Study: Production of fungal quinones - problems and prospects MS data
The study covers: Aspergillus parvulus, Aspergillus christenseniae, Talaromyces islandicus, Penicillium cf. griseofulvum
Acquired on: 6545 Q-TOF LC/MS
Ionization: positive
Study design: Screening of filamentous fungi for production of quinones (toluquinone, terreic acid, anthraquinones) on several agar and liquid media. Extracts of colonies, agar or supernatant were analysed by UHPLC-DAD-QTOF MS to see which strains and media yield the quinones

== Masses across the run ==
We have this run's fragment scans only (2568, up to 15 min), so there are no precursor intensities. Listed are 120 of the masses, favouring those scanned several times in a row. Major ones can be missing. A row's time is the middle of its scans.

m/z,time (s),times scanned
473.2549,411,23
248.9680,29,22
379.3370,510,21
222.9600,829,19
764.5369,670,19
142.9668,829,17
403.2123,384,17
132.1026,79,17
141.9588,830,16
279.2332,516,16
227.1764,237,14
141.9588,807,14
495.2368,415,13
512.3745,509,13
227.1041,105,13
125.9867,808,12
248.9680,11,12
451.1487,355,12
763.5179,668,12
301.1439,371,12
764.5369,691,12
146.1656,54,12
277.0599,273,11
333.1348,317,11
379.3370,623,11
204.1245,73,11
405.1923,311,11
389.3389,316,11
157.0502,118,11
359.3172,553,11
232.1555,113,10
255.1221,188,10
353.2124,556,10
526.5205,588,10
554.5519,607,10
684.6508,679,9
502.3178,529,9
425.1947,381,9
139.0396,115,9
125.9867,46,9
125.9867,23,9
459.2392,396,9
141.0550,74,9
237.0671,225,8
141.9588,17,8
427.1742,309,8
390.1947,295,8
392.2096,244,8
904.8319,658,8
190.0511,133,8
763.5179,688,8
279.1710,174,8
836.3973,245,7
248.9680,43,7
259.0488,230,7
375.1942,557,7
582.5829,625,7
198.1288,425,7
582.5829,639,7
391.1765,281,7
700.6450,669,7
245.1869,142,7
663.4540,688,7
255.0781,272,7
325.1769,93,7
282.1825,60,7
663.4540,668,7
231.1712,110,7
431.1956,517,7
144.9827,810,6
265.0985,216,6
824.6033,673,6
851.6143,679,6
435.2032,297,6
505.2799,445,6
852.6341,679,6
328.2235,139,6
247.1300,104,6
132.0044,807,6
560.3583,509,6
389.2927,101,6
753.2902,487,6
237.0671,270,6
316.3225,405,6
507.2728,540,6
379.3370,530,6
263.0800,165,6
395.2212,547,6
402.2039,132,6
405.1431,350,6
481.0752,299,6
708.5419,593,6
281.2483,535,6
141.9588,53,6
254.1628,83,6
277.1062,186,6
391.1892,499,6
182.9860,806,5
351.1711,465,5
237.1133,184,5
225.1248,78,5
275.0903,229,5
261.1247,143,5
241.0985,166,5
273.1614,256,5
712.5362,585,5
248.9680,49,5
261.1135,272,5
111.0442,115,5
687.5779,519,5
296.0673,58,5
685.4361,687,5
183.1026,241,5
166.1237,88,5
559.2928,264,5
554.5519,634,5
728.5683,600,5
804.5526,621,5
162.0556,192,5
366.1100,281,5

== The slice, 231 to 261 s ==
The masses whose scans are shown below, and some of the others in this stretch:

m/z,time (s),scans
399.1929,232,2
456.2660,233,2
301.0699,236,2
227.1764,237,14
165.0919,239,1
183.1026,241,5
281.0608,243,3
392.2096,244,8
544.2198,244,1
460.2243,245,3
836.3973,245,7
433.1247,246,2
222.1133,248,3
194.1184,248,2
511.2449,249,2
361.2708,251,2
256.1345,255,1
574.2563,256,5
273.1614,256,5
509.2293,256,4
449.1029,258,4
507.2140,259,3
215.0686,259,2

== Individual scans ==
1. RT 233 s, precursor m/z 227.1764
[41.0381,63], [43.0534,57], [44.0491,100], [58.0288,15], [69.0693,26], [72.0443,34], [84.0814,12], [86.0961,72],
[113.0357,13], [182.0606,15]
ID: Ion C12H23N2O2+, likely [M+H]+ of C12H22N2O2; structure open. Estimated probability 0.98.
Possible structures for C12H22N2O2 [M+H]+ (probability): Cyclo(L-leucyl-leucyl), CC(C)CC1NC(=O)C(CC(C)C)NC1=O 15%; Cyclo-(Leu-Ile), CCC(C)C1N=C(O)C(CC(C)C)N=C1O 10%; something else 75%
Peak formulas, by exact mass: 41.0381: C3H5+; 43.0534: C3H7+; 44.0491: C2H6N+; 58.0288: C2H4NO+; 69.0693: C5H9+; 72.0443: C3H6NO+; 84.0814: C5H10N+; 86.0961: C5H12N+

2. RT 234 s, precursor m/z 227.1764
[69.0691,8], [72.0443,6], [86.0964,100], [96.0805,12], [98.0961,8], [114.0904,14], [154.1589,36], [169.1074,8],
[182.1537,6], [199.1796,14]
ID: Ion formula C12H23N2O2+; adduct and structure open. Estimated probability 1.00.
Peak formulas, by exact mass: 69.0691: C5H9+; 72.0443: C3H6NO+; 86.0964: C5H12N+; 96.0805: C6H10N+; 98.0961: C6H12N+; 114.0904: C6H12NO+; 154.1589: C10H20N+ loss of C2H3NO2; 182.1537: C11H20NO+ loss of CH3NO; 199.1796: C11H23N2O+ loss of CO

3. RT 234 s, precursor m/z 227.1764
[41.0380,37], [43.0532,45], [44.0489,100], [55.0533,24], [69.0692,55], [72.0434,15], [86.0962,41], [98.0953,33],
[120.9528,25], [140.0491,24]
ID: Ion C12H23N2O2+, likely [M+H]+ of C12H22N2O2; structure open. Estimated probability 0.95.
Possible structures for C12H22N2O2 [M+H]+ (probability): Cyclo(L-leucyl-leucyl), CC(C)CC1NC(=O)C(CC(C)C)NC1=O 15%; Cyclo-(Leu-Ile), CCC(C)C1N=C(O)C(CC(C)C)N=C1O 10%; something else 75%
Peak formulas, by exact mass: 41.0380: C3H5+; 43.0532: C3H7+; 44.0489: C2H6N+; 55.0533: C4H7+; 69.0692: C5H9+; 72.0434: C3H6NO+; 86.0962: C5H12N+; 98.0953: C6H12N+

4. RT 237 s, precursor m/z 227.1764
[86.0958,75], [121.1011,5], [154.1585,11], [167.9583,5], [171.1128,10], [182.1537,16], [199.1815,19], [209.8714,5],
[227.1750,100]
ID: Ion C12H23N2O2+, likely [M+H]+ of C12H22N2O2; structure open. Estimated probability 0.94.
Possible structures for C12H22N2O2 [M+H]+ (probability): Cyclo(L-leucyl-leucyl), CC(C)CC1NC(=O)C(CC(C)C)NC1=O 51%; Cyclo-(Leu-Ile), CCC(C)C1N=C(O)C(CC(C)C)N=C1O 4%; something else 45%
Peak formulas, by exact mass: 86.0958: C5H12N+; 121.1011: C9H13+; 154.1585: C10H20N+ loss of C2H3NO2; 171.1128: C8H15N2O2+ loss of C4H8; 182.1537: C11H20NO+ loss of CH3NO; 227.1750: C12H23N2O2+ precursor

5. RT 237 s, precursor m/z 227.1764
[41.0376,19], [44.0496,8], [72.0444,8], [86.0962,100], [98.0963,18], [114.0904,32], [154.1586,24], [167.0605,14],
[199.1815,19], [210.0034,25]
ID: Ion formula C12H23N2O2+; adduct and structure open. Estimated probability 1.00.
Peak formulas, by exact mass: 41.0376: C3H5+; 44.0496: C2H6N+; 72.0444: C3H6NO+; 86.0962: C5H12N+; 98.0963: C6H12N+; 114.0904: C6H12NO+; 154.1586: C10H20N+ loss of C2H3NO2

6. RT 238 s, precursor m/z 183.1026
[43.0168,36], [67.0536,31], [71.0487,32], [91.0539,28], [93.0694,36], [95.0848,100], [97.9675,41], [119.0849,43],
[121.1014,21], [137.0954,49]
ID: Ion C10H15O3+, likely [M+H]+ of C10H14O3; structure open. Estimated probability 0.95.
Peak formulas, by exact mass: 43.0168: C2H3O+; 67.0536: C5H7+; 71.0487: C4H7O+; 91.0539: C7H7+ loss of C3H8O3; 93.0694: C7H9+ loss of C3H6O3; 95.0848: C7H11+ loss of C3H4O3; 119.0849: C9H11+ loss of CH2O2 + H2O; 121.1014: C9H13+ loss of CH2O3; 137.0954: C9H13O+ loss of CH2O2

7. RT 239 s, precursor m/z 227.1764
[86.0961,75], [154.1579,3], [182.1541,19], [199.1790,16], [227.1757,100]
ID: Ion C12H23N2O2+, likely [M+H]+ of C12H22N2O2; structure open. Estimated probability 0.96. Class: Carboxylic acids and derivatives.
Possible structures for C12H22N2O2 [M+H]+ (probability): Cyclo(L-leucyl-leucyl), CC(C)CC1NC(=O)C(CC(C)C)NC1=O 51%; Cyclo-(Leu-Ile), CCC(C)C1N=C(O)C(CC(C)C)N=C1O 4%; something else 45%
Peak formulas, by exact mass: 86.0961: C5H12N+; 154.1579: C10H20N+ loss of C2H3NO2; 182.1541: C11H20NO+ loss of CH3NO; 199.1790: C11H23N2O+ loss of CO; 227.1757: C12H23N2O2+ precursor

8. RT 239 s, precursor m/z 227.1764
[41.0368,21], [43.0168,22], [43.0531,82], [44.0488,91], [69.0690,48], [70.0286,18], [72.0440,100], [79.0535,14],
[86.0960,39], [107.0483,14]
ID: Ion C12H23N2O2+, likely [M+H]+ of C12H22N2O2; structure open. Estimated probability 0.94. Class: Carboxylic acids and derivatives.
Possible structures for C12H22N2O2 [M+H]+ (probability): Cyclo(L-leucyl-leucyl), CC(C)CC1NC(=O)C(CC(C)C)NC1=O 15%; Cyclo-(Leu-Ile), CCC(C)C1N=C(O)C(CC(C)C)N=C1O 10%; something else 75%
Peak formulas, by exact mass: 43.0168: C2H3O+; 43.0531: C3H7+; 44.0488: C2H6N+; 69.0690: C5H9+; 70.0286: C3H4NO+; 72.0440: C3H6NO+; 79.0535: C6H7+; 86.0960: C5H12N+; 107.0483: C7H7O+

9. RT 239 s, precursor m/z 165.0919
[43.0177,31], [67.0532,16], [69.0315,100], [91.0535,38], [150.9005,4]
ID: Appears at about the same time as scan 6, and the two masses fit one molecule, C10H14O3, as [M+H]+ there and [M+H-H2O]+ here. So this ion is probably C10H13O2+.

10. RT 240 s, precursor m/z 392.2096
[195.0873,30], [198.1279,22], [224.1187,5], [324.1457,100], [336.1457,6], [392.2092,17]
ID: Neutral formula C22H25N5O2 ([M+H]+); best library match Roquefortine D, SMILES C=CC(C)(C)C12CC3C(=O)NC(Cc4cnc[nH]4)C(=O)N3C1Nc1ccccc12.
Peak formulas, by exact mass: 195.0873: C8H11N4O2+; 198.1279: C14H16N+; 324.1457: C17H18N5O2+ loss of C5H8; 336.1457: C18H18N5O2+ loss of C4H8; 392.2092: C22H26N5O2+ precursor

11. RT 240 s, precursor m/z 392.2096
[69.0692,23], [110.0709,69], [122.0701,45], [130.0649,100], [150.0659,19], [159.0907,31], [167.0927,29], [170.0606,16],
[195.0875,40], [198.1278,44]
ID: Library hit: Roquefortine D; C22H25N5O2; [M+H]+; C=CC(C)(C)C12CC3C(=O)NC(Cc4cnc[nH]4)C(=O)N3C1Nc1ccccc12.
Peak formulas, by exact mass: 69.0692: C5H9+; 110.0709: C5H8N3+ histidine immonium; 122.0701: C6H8N3+; 130.0649: C9H8N+; 150.0659: C7H8N3O+; 159.0907: C10H11N2+; 167.0927: C7H11N4O+; 170.0606: C11H8NO+; 195.0875: C8H11N4O2+; 198.1278: C14H16N+

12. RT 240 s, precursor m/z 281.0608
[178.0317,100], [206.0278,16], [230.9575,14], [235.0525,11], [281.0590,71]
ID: Ion C12H13N2O4S+, likely [M+H]+ of C12H12N2O4S; structure open. Estimated probability 0.97.
Possible structures for C12H12N2O4S [M+H]+ (probability): O=C(O)CNC(=O)C1CSC(c2ccccc2O)=N1 (in silico) 15%; something else 85%
Peak formulas, by exact mass: 178.0317: C9H8NOS+; 206.0278: C10H8NO2S+ loss of C2H5NO2; 235.0525: C11H11N2O2S+ loss of CH2O2; 281.0590: C12H13N2O4S+ precursor

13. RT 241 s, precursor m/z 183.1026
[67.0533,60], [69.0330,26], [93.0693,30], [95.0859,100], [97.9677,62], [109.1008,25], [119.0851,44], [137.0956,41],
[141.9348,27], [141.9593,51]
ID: Ion C10H15O3+, likely [M+H]+ of C10H14O3; structure open. Estimated probability 0.95.
Peak formulas, by exact mass: 67.0533: C5H7+; 69.0330: C4H5O+; 93.0693: C7H9+ loss of C3H6O3; 95.0859: C7H11+ loss of C3H4O3; 109.1008: C8H13+ loss of C2H2O3; 119.0851: C9H11+ loss of CH2O2 + H2O; 137.0956: C9H13O+ loss of CH2O2

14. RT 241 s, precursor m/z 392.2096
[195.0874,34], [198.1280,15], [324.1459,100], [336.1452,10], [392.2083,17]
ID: Roquefortine D, C22H25N5O2, [M+H]+, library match (level 2). SMILES C=CC(C)(C)C12CC3C(=O)NC(Cc4cnc[nH]4)C(=O)N3C1Nc1ccccc12.
Peak formulas, by exact mass: 195.0874: C8H11N4O2+; 198.1280: C14H16N+; 324.1459: C17H18N5O2+ loss of C5H8; 336.1452: C18H18N5O2+ loss of C4H8; 392.2083: C22H26N5O2+ precursor

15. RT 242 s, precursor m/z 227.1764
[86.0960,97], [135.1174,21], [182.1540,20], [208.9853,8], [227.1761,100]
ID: Ion C12H23N2O2+, likely [M+H]+ of C12H22N2O2; structure open. Estimated probability 0.93.
Possible structures for C12H22N2O2 [M+H]+ (probability): Cyclo(L-leucyl-leucyl), CC(C)CC1NC(=O)C(CC(C)C)NC1=O 33%; Cyclo-(Leu-Ile), CCC(C)C1N=C(O)C(CC(C)C)N=C1O 10%; cyclo(L-isoleucyl-isoleucyl), CCC(C)C1NC(=O)C(C(C)CC)NC1=O 6%; something else 51%
Peak formulas, by exact mass: 86.0960: C5H12N+; 135.1174: C10H15+ loss of C2H8N2O2; 182.1540: C11H20NO+ loss of CH3NO; 227.1761: C12H23N2O2+ precursor

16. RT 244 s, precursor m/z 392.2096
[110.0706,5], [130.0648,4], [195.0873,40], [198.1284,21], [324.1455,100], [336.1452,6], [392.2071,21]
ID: [M+H]+, C22H25N5O2, C=CC(C)(C)C12CC3C(=O)NC(Cc4cnc[nH]4)C(=O)N3C1Nc1ccccc12, Roquefortine D [level 2].
Peak formulas, by exact mass: 110.0706: C5H8N3+ histidine immonium; 130.0648: C9H8N+; 195.0873: C8H11N4O2+; 198.1284: C14H16N+; 324.1455: C17H18N5O2+ loss of C5H8; 336.1452: C18H18N5O2+ loss of C4H8; 392.2071: C22H26N5O2+ precursor

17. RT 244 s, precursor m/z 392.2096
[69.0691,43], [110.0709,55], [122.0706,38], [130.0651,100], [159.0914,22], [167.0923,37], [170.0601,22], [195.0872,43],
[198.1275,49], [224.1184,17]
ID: Level 2: Roquefortine D | C22H25N5O2 | [M+H]+ | O=C1C(Cc2cnc[nH]2)NC(=O)C2CC3(C(C)(C)C=C)c4ccccc4NC3N12.
Peak formulas, by exact mass: 69.0691: C5H9+; 110.0709: C5H8N3+ histidine immonium; 122.0706: C6H8N3+; 130.0651: C9H8N+; 159.0914: C10H11N2+; 167.0923: C7H11N4O+; 170.0601: C11H8NO+; 195.0872: C8H11N4O2+; 198.1275: C14H16N+; 224.1184: C14H14N3+

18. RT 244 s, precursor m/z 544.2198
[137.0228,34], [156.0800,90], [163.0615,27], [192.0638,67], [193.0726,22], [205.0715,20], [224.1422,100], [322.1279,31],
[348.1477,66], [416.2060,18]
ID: Low-mass fragments fit 156.0800 C11H10N+. Formula candidates: C28H34NO10+ 0.38.

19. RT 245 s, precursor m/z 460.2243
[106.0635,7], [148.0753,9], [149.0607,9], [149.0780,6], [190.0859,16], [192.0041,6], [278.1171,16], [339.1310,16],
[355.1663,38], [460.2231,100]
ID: Ion C27H30N3O4+, likely [M+H]+ of C27H29N3O4; structure open. Estimated probability 0.80.
Possible structures for C27H29N3O4 [M+H]+ (probability): NC(CC(=O)NC(CC(=O)NC(CC(=O)O)c1ccccc1)c1ccccc1)c1ccccc1 (in silico) 17%; something else 83%
Peak formulas, by exact mass: 148.0753: C9H10NO+; 190.0859: C11H12NO2+; 278.1171: C18H16NO2+; 339.1310: C19H19N2O4+; 460.2231: C27H30N3O4+ precursor

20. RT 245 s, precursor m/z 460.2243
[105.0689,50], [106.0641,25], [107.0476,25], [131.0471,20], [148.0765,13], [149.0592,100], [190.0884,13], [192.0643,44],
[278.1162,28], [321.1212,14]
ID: Ion C27H30N3O4+, likely [M+H]+ of C27H29N3O4; structure open. Estimated probability 0.92.
Possible structures for C27H29N3O4 [M+H]+ (probability): NC(CC(=O)NC(CC(=O)NC(CC(=O)O)c1ccccc1)c1ccccc1)c1ccccc1 (in silico) 18%; something else 82%
Peak formulas, by exact mass: 105.0689: C8H9+; 106.0641: C7H8N+; 131.0471: C7H5N3+•; 149.0592: C9H9O2+; 192.0643: C10H10NO3+; 278.1162: C18H16NO2+; 321.1212: C19H17N2O3+

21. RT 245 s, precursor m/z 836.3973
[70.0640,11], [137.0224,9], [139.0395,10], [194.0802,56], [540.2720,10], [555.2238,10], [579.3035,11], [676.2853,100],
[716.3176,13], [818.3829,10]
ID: Tentative composition C43H55N7NaO9+. Estimated probability 0.55.
Peak formulas, by exact mass: 70.0640: C4H8N+; 137.0224: C7H5O3+; 139.0395: C7H7O3+; 194.0802: C10H12NO3+; 818.3829: C43H53N7NaO8+ loss of H2O

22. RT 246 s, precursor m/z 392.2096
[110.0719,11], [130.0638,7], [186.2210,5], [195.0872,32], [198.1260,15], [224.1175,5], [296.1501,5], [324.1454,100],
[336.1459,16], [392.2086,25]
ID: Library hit: Roquefortine D; C22H25N5O2; [M+H]+; CC(C)(C=C)C12CC3C(=O)NC(Cc4cnc[nH]4)C(=O)N3C1Nc1ccccc12.
Peak formulas, by exact mass: 130.0638: C9H8N+; 195.0872: C8H11N4O2+; 198.1260: C14H16N+; 224.1175: C14H14N3+; 296.1501: C16H18N5O+ loss of C6H8O; 324.1454: C17H18N5O2+ loss of C5H8; 336.1459: C18H18N5O2+ loss of C4H8; 392.2086: C22H26N5O2+ precursor

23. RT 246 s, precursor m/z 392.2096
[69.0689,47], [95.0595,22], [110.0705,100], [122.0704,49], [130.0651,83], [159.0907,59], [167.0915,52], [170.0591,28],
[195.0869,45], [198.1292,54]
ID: Level 3: C22H25N5O2 | [M+H]+ | Roquefortine D or isomer | CC(C)(C=C)C12CC3C(=O)NC(Cc4cnc[nH]4)C(=O)N3C1Nc1ccccc12.
Peak formulas, by exact mass: 69.0689: C5H9+; 95.0595: C5H7N2+; 110.0705: C5H8N3+; 122.0704: C6H8N3+; 130.0651: C9H8N+; 159.0907: C10H11N2+; 167.0915: C7H11N4O+; 170.0591: C11H8NO+; 195.0869: C8H11N4O2+

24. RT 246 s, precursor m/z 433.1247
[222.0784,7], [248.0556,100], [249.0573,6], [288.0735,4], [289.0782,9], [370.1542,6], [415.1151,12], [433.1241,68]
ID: Ion C20H21N2O9+, likely [M+H]+ of C20H20N2O9; structure open. Estimated probability 0.83.
Possible structures for C20H20N2O9 [M+H]+ (probability): Trichodermamide A, COc1ccc2cc(NC(=O)C3=NOC4C(O)C=CC(O)C4(O)C3)c(=O)oc2c1OC 8%; COc1ccc2cc(OC(=O)C3=NOC4C(O)C=CC(O)C4(O)C3)c(=O)[nH]c2c1OC 6%; something else 86%
Peak formulas, by exact mass: 248.0556: C12H10NO5+; 415.1151: C20H19N2O8+ loss of H2O; 433.1241: C20H21N2O9+ precursor

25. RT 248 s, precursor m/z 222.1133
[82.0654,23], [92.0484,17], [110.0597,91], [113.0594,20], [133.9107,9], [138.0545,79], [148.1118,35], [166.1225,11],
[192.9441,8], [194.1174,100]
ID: Ion C12H16NO3+, likely [M+H]+ of C12H15NO3; structure open. Estimated probability 0.78.
Possible structures for C12H15NO3 [M+H]+ (probability): CCC(C)C1C(=O)OCc2ccc(C=O)n21 42%; Cc1ccc(C=O)n1C1C(=O)OC(C)C1C (in silico) 3%; something else 55%
Peak formulas, by exact mass: 82.0654: C5H8N+; 92.0484: C6H6N+; 110.0597: C6H8NO+; 113.0594: C6H9O2+; 138.0545: C7H8NO2+ loss of C5H8O; 148.1118: C10H14N+ loss of C2H2O3; 166.1225: C10H16NO+ loss of C2O2; 194.1174: C11H16NO2+ loss of CO

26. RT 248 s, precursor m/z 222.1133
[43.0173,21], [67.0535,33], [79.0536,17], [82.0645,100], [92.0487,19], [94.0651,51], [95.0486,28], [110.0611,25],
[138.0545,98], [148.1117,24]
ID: Ion C12H16NO3+, likely [M+H]+ of C12H15NO3; structure open. Estimated probability 0.91.
Peak formulas, by exact mass: 43.0173: C2H3O+; 67.0535: C5H7+; 79.0536: C6H7+; 82.0645: C5H8N+; 92.0487: C6H6N+; 94.0651: C6H8N+; 95.0486: C6H7O+; 138.0545: C7H8NO2+ loss of C5H8O; 148.1117: C10H14N+ loss of C2H2O3

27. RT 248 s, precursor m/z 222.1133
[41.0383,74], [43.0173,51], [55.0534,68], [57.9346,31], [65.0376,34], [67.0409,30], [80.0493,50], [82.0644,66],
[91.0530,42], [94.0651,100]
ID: Ion C12H16NO3+, likely [M+H]+ of C12H15NO3; structure open. Estimated probability 0.92.
Possible structures for C12H15NO3 [M+H]+ (probability): CCC(C)C1C(=O)OCc2ccc(C=O)n21 24%; CC(C)CC1C(=O)OCc2ccc(C=O)n21 19%; 6-methyl-2-oxo-1-(oxolan-2-ylmethyl)pyridine-3-carbaldehyde, Cc1ccc(C=O)c(=O)n1CC1CCCO1 4%; 4-methyl-5-(oxane-4-carbonyl)-1H-pyrrole-3-carbaldehyde, Cc1c(C=O)c[nH]c1C(=O)C1CCOCC1 3%; something else 50%
Peak formulas, by exact mass: 41.0383: C3H5+; 43.0173: C2H3O+; 55.0534: C4H7+; 65.0376: C5H5+; 80.0493: C5H6N+; 82.0644: C5H8N+; 91.0530: C7H7+; 94.0651: C6H8N+

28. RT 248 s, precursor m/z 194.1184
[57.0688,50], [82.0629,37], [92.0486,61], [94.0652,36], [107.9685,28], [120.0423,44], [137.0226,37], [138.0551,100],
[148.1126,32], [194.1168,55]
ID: Ion C11H16NO2+, likely [M+H]+ of C11H15NO2; structure open. Estimated probability 0.77.
Possible structures for C11H15NO2 [M+H]+ (probability): CC(C)(C)N(O)C=C1C=CC(=O)C=C1 8%; Butyl 4-aminobenzoate, CCCCOC(=O)c1ccc(N)cc1 6%; butyl 5-cyano-2-methylidenepent-4-enoate, C=C(CC=CC#N)C(=O)OCCCC 4%; something else 82%
Peak formulas, by exact mass: 57.0688: C4H9+; 92.0486: C6H6N+; 94.0652: C6H8N+; 138.0551: C7H8NO2+ loss of C4H8; 148.1126: C10H14N+ loss of CH2O2; 194.1168: C11H16NO2+ precursor

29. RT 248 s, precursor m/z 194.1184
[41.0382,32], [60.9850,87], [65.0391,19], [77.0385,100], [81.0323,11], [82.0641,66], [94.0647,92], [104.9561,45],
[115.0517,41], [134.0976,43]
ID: Ion C11H16NO2+, likely [M+H]+ of C11H15NO2; structure open. Estimated probability 0.99.
Possible structures for C11H15NO2 [M+H]+ (probability): 4-(Butylamino)benzoic acid, CCCCNc1ccc(C(=O)O)cc1 24%; something else 76%
Peak formulas, by exact mass: 41.0382: C3H5+; 65.0391: C5H5+; 77.0385: C6H5+; 81.0323: C5H5O+; 82.0641: C5H8N+; 94.0647: C6H8N+

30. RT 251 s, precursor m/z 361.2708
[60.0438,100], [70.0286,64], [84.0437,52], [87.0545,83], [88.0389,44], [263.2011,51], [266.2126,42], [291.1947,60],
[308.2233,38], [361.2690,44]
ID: Ion C18H37N2O5+, likely [M+H]+ of C18H36N2O5; structure open. Estimated probability 0.93.
Peak formulas, by exact mass: 60.0438: C2H6NO+; 70.0286: C3H4NO+; 84.0437: C4H6NO+; 87.0545: C3H7N2O+; 88.0389: C3H6NO2+; 263.2011: C17H27O2+; 266.2126: C16H28NO2+; 308.2233: C18H30NO3+ loss of 2 H2O + NH3; 361.2690: C18H37N2O5+ precursor

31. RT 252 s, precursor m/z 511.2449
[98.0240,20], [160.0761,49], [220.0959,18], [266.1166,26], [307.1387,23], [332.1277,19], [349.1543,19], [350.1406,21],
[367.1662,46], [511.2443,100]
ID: Low-mass fragments fit 98.0240 C4H4NO2+.

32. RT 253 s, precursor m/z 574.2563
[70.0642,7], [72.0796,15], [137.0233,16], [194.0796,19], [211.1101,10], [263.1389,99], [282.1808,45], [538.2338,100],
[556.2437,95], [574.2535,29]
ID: Neutral losses: H2O to 556.2437. Low-mass fragments fit 72.0796 C4H10N+, 70.0642 C4H8N+. Formula candidates: C32H36N3O7+ 0.20.

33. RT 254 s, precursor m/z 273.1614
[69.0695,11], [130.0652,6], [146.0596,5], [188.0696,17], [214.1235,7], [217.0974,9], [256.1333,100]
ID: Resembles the [M+H]+ spectrum of Tryptophan butyl ester (CCCCOC(=O)C(N)Cc1c[nH]c2ccccc12, m/z 261.1598); the precursor differs by +C. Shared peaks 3, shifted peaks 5. Formula C16H20N2O2, [M+H]+. The formula is firmer than the structure.
Peak formulas, by exact mass: 69.0695: C5H9+; 130.0652: C9H8N+; 146.0596: C9H8NO+; 188.0696: C11H10NO2+ loss of C5H11N; 214.1235: C14H16NO+ loss of C2H5NO; 256.1333: C16H18NO2+ loss of NH3

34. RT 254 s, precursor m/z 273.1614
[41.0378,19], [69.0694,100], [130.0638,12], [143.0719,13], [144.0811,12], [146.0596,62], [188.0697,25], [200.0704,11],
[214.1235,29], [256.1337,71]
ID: Ion C16H21N2O2+, likely [M+H]+ of C16H20N2O2; structure open. Estimated probability 0.90. Class: Indoles and derivatives.
Possible structures for C16H20N2O2 [M+H]+ (probability): 2-amino-3-[1-(3-methylbut-2-enyl)indol-3-yl]propanoic acid, CC(C)=CCn1cc(CC(N)C(=O)O)c2ccccc21 5%; CC(C)=CCc1cccc2[nH]cc(CC(N)C(=O)O)c12 4%; 7-(3-methylbut-2-enyl)-tryptophan, CC(C)=CCc1cccc2c(CC(N)C(=O)O)c[nH]c12 3%; R-n-dmat, C=CC(C)(C)n1cc(CC(N)C(=O)O)c2ccccc21 3%; something else 85%
Peak formulas, by exact mass: 41.0378: C3H5+; 69.0694: C5H9+; 130.0638: C9H8N+; 143.0719: C10H9N+•; 144.0811: C10H10N+; 146.0596: C9H8NO+; 188.0697: C11H10NO2+ loss of C5H11N; 200.0704: C12H10NO2+ loss of C4H11N; 214.1235: C14H16NO+ loss of C2H5NO; 256.1337: C16H18NO2+ loss of NH3

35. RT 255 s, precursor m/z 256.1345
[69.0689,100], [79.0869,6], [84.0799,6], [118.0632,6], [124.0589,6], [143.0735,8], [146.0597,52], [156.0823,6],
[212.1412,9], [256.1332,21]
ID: Elutes with scan 33, and together they fit one molecule, C16H20N2O2, as [M+H]+ there and [M+H-NH3]+ here. So this ion is probably C16H18NO2+.
Peak formulas, by exact mass: 69.0689: C5H9+; 84.0799: C5H10N+; 146.0597: C9H8NO+; 212.1412: C15H18N+ loss of CO2; 256.1332: C16H18NO2+ precursor

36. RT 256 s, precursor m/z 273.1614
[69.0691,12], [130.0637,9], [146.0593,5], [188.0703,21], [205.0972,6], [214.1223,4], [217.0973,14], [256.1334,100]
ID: Level 3: related to the [M+H]+ ion of Tryptophan butyl ester, CCCCOC(=O)C(N)Cc1c[nH]c2ccccc12, with +C (+12.0000 Da). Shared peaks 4, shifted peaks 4. That gives C16H20N2O2 ([M+H]+). The link is tentative.
Peak formulas, by exact mass: 69.0691: C5H9+; 130.0637: C9H8N+; 146.0593: C9H8NO+; 188.0703: C11H10NO2+ loss of C5H11N; 214.1223: C14H16NO+ loss of C2H5NO; 256.1334: C16H18NO2+ loss of NH3

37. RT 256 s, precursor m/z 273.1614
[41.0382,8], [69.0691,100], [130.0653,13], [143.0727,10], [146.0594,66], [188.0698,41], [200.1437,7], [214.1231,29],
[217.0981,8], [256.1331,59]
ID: Ion C16H21N2O2+, likely [M+H]+ of C16H20N2O2; structure open. Estimated probability 0.90. Class: Indoles and derivatives.
Possible structures for C16H20N2O2 [M+H]+ (probability): 2-amino-3-[1-(3-methylbut-2-enyl)indol-3-yl]propanoic acid, CC(C)=CCn1cc(CC(N)C(=O)O)c2ccccc21 5%; CC(C)=CCc1cccc2[nH]cc(CC(N)C(=O)O)c12 4%; 7-(3-methylbut-2-enyl)-tryptophan, CC(C)=CCc1cccc2c(CC(N)C(=O)O)c[nH]c12 3%; R-n-dmat, C=CC(C)(C)n1cc(CC(N)C(=O)O)c2ccccc21 3%; something else 85%
Peak formulas, by exact mass: 41.0382: C3H5+; 69.0691: C5H9+; 130.0653: C9H8N+; 146.0594: C9H8NO+; 188.0698: C11H10NO2+ loss of C5H11N; 200.1437: C14H18N+ loss of C2H3NO2; 214.1231: C14H16NO+ loss of C2H5NO; 256.1331: C16H18NO2+ loss of NH3

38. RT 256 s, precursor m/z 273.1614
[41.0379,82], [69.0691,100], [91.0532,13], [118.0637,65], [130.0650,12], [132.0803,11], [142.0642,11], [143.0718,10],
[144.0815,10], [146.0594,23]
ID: Ion formula C16H21N2O2+; adduct and structure open. Estimated probability 0.91.
Possible structures for C16H20N2O2 [M+H]+ (probability): 2-amino-3-[1-(3-methylbut-2-enyl)indol-3-yl]propanoic acid, CC(C)=CCn1cc(CC(N)C(=O)O)c2ccccc21 4%; R-n-dmat, C=CC(C)(C)n1cc(CC(N)C(=O)O)c2ccccc21 4%; CC(C)=CCc1cccc2[nH]cc(CC(N)C(=O)O)c12 4%; something else 88%
Peak formulas, by exact mass: 41.0379: C3H5+; 69.0691: C5H9+; 91.0532: C7H7+; 118.0637: C8H8N+; 130.0650: C9H8N+; 132.0803: C9H10N+; 142.0642: C10H8N+; 143.0718: C10H9N+•; 144.0815: C10H10N+; 146.0594: C9H8NO+

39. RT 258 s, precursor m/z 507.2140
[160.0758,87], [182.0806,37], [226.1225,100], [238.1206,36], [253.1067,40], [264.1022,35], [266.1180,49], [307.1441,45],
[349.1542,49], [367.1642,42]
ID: No confident match or formula.

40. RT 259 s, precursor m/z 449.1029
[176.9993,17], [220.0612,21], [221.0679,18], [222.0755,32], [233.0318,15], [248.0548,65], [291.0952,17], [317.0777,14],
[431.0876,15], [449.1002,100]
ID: Tentative composition C20H21N2O8S+. Estimated probability 0.53.
Possible structures for C20H20N2O8S [M+H]+ (probability): Aspergillazine A, COc1ccc2cc(NC(=O)C34CC5(O)C(C=CC(O)C5ON3)S4)c(=O)oc2c1OC 22%; Penispirozine A, COc1ccc(C=C2NC(=O)C34CC5(O)C(C=CC(O)C5ON3C2=O)S4)c(O)c1OC 15%; COc1ccc2cc(NC(=O)C3=NOC4C(O)C=CC(S)C4(O)C3)c(=O)oc2c1OC 3%; something else 60%
Peak formulas, by exact mass: 176.9993: C9H5O2S+; 220.0612: C11H10NO4+; 221.0679: C11H11NO4+•; 222.0755: C11H12NO4+; 233.0318: C5H13O8S+; 248.0548: C12H10NO5+; 431.0876: C20H19N2O7S+ loss of H2O; 449.1002: C20H21N2O8S+ precursor

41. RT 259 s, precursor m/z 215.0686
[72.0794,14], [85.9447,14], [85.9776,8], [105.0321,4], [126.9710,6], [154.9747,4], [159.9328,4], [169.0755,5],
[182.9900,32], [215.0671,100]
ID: Tentative composition C6H16O6P+. This scan alone may not settle the call.

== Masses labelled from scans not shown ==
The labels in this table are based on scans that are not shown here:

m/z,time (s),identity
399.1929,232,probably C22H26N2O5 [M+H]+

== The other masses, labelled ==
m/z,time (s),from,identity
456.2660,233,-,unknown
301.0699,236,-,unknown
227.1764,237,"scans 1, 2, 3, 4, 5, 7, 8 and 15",probably C12H22N2O2 [M+H]+
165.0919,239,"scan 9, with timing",probably [M+H-H2O]+ of the molecule that gives 183.1026 (C10H14O3)
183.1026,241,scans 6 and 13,probably C10H14O3 [M+H]+
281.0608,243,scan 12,probably C12H12N2O4S [M+H]+
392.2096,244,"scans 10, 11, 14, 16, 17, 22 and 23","putatively Roquefortine D, C22H25N5O2 [M+H]+"
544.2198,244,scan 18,unknown
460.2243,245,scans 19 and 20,probably C27H29N3O4 [M+H]+
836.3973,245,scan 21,tentatively C43H55N7NaO9+
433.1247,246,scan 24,probably C20H20N2O9 [M+H]+
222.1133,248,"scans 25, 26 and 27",probably C12H15NO3 [M+H]+
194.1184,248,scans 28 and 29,probably C11H15NO2 [M+H]+
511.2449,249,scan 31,unknown
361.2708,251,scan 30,probably C18H36N2O5 [M+H]+
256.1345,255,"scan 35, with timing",probably [M+H-NH3]+ of the molecule that gives 273.1614 (C16H20N2O2)
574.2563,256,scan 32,unknown
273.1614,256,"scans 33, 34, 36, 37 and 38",probably C16H20N2O2 [M+H]+
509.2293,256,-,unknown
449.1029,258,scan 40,tentatively C20H21N2O8S+
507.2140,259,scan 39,unknown
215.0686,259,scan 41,tentatively C6H16O6P+

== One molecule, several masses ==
- At 241 s, 2 masses probably come from one molecule, C10H14O3: 183.1026 [M+H]+ and 165.0919 [M+H-H2O]+.
- At 256 s, 2 masses probably come from one molecule, C16H20N2O2: 273.1614 [M+H]+ and 256.1345 [M+H-NH3]+.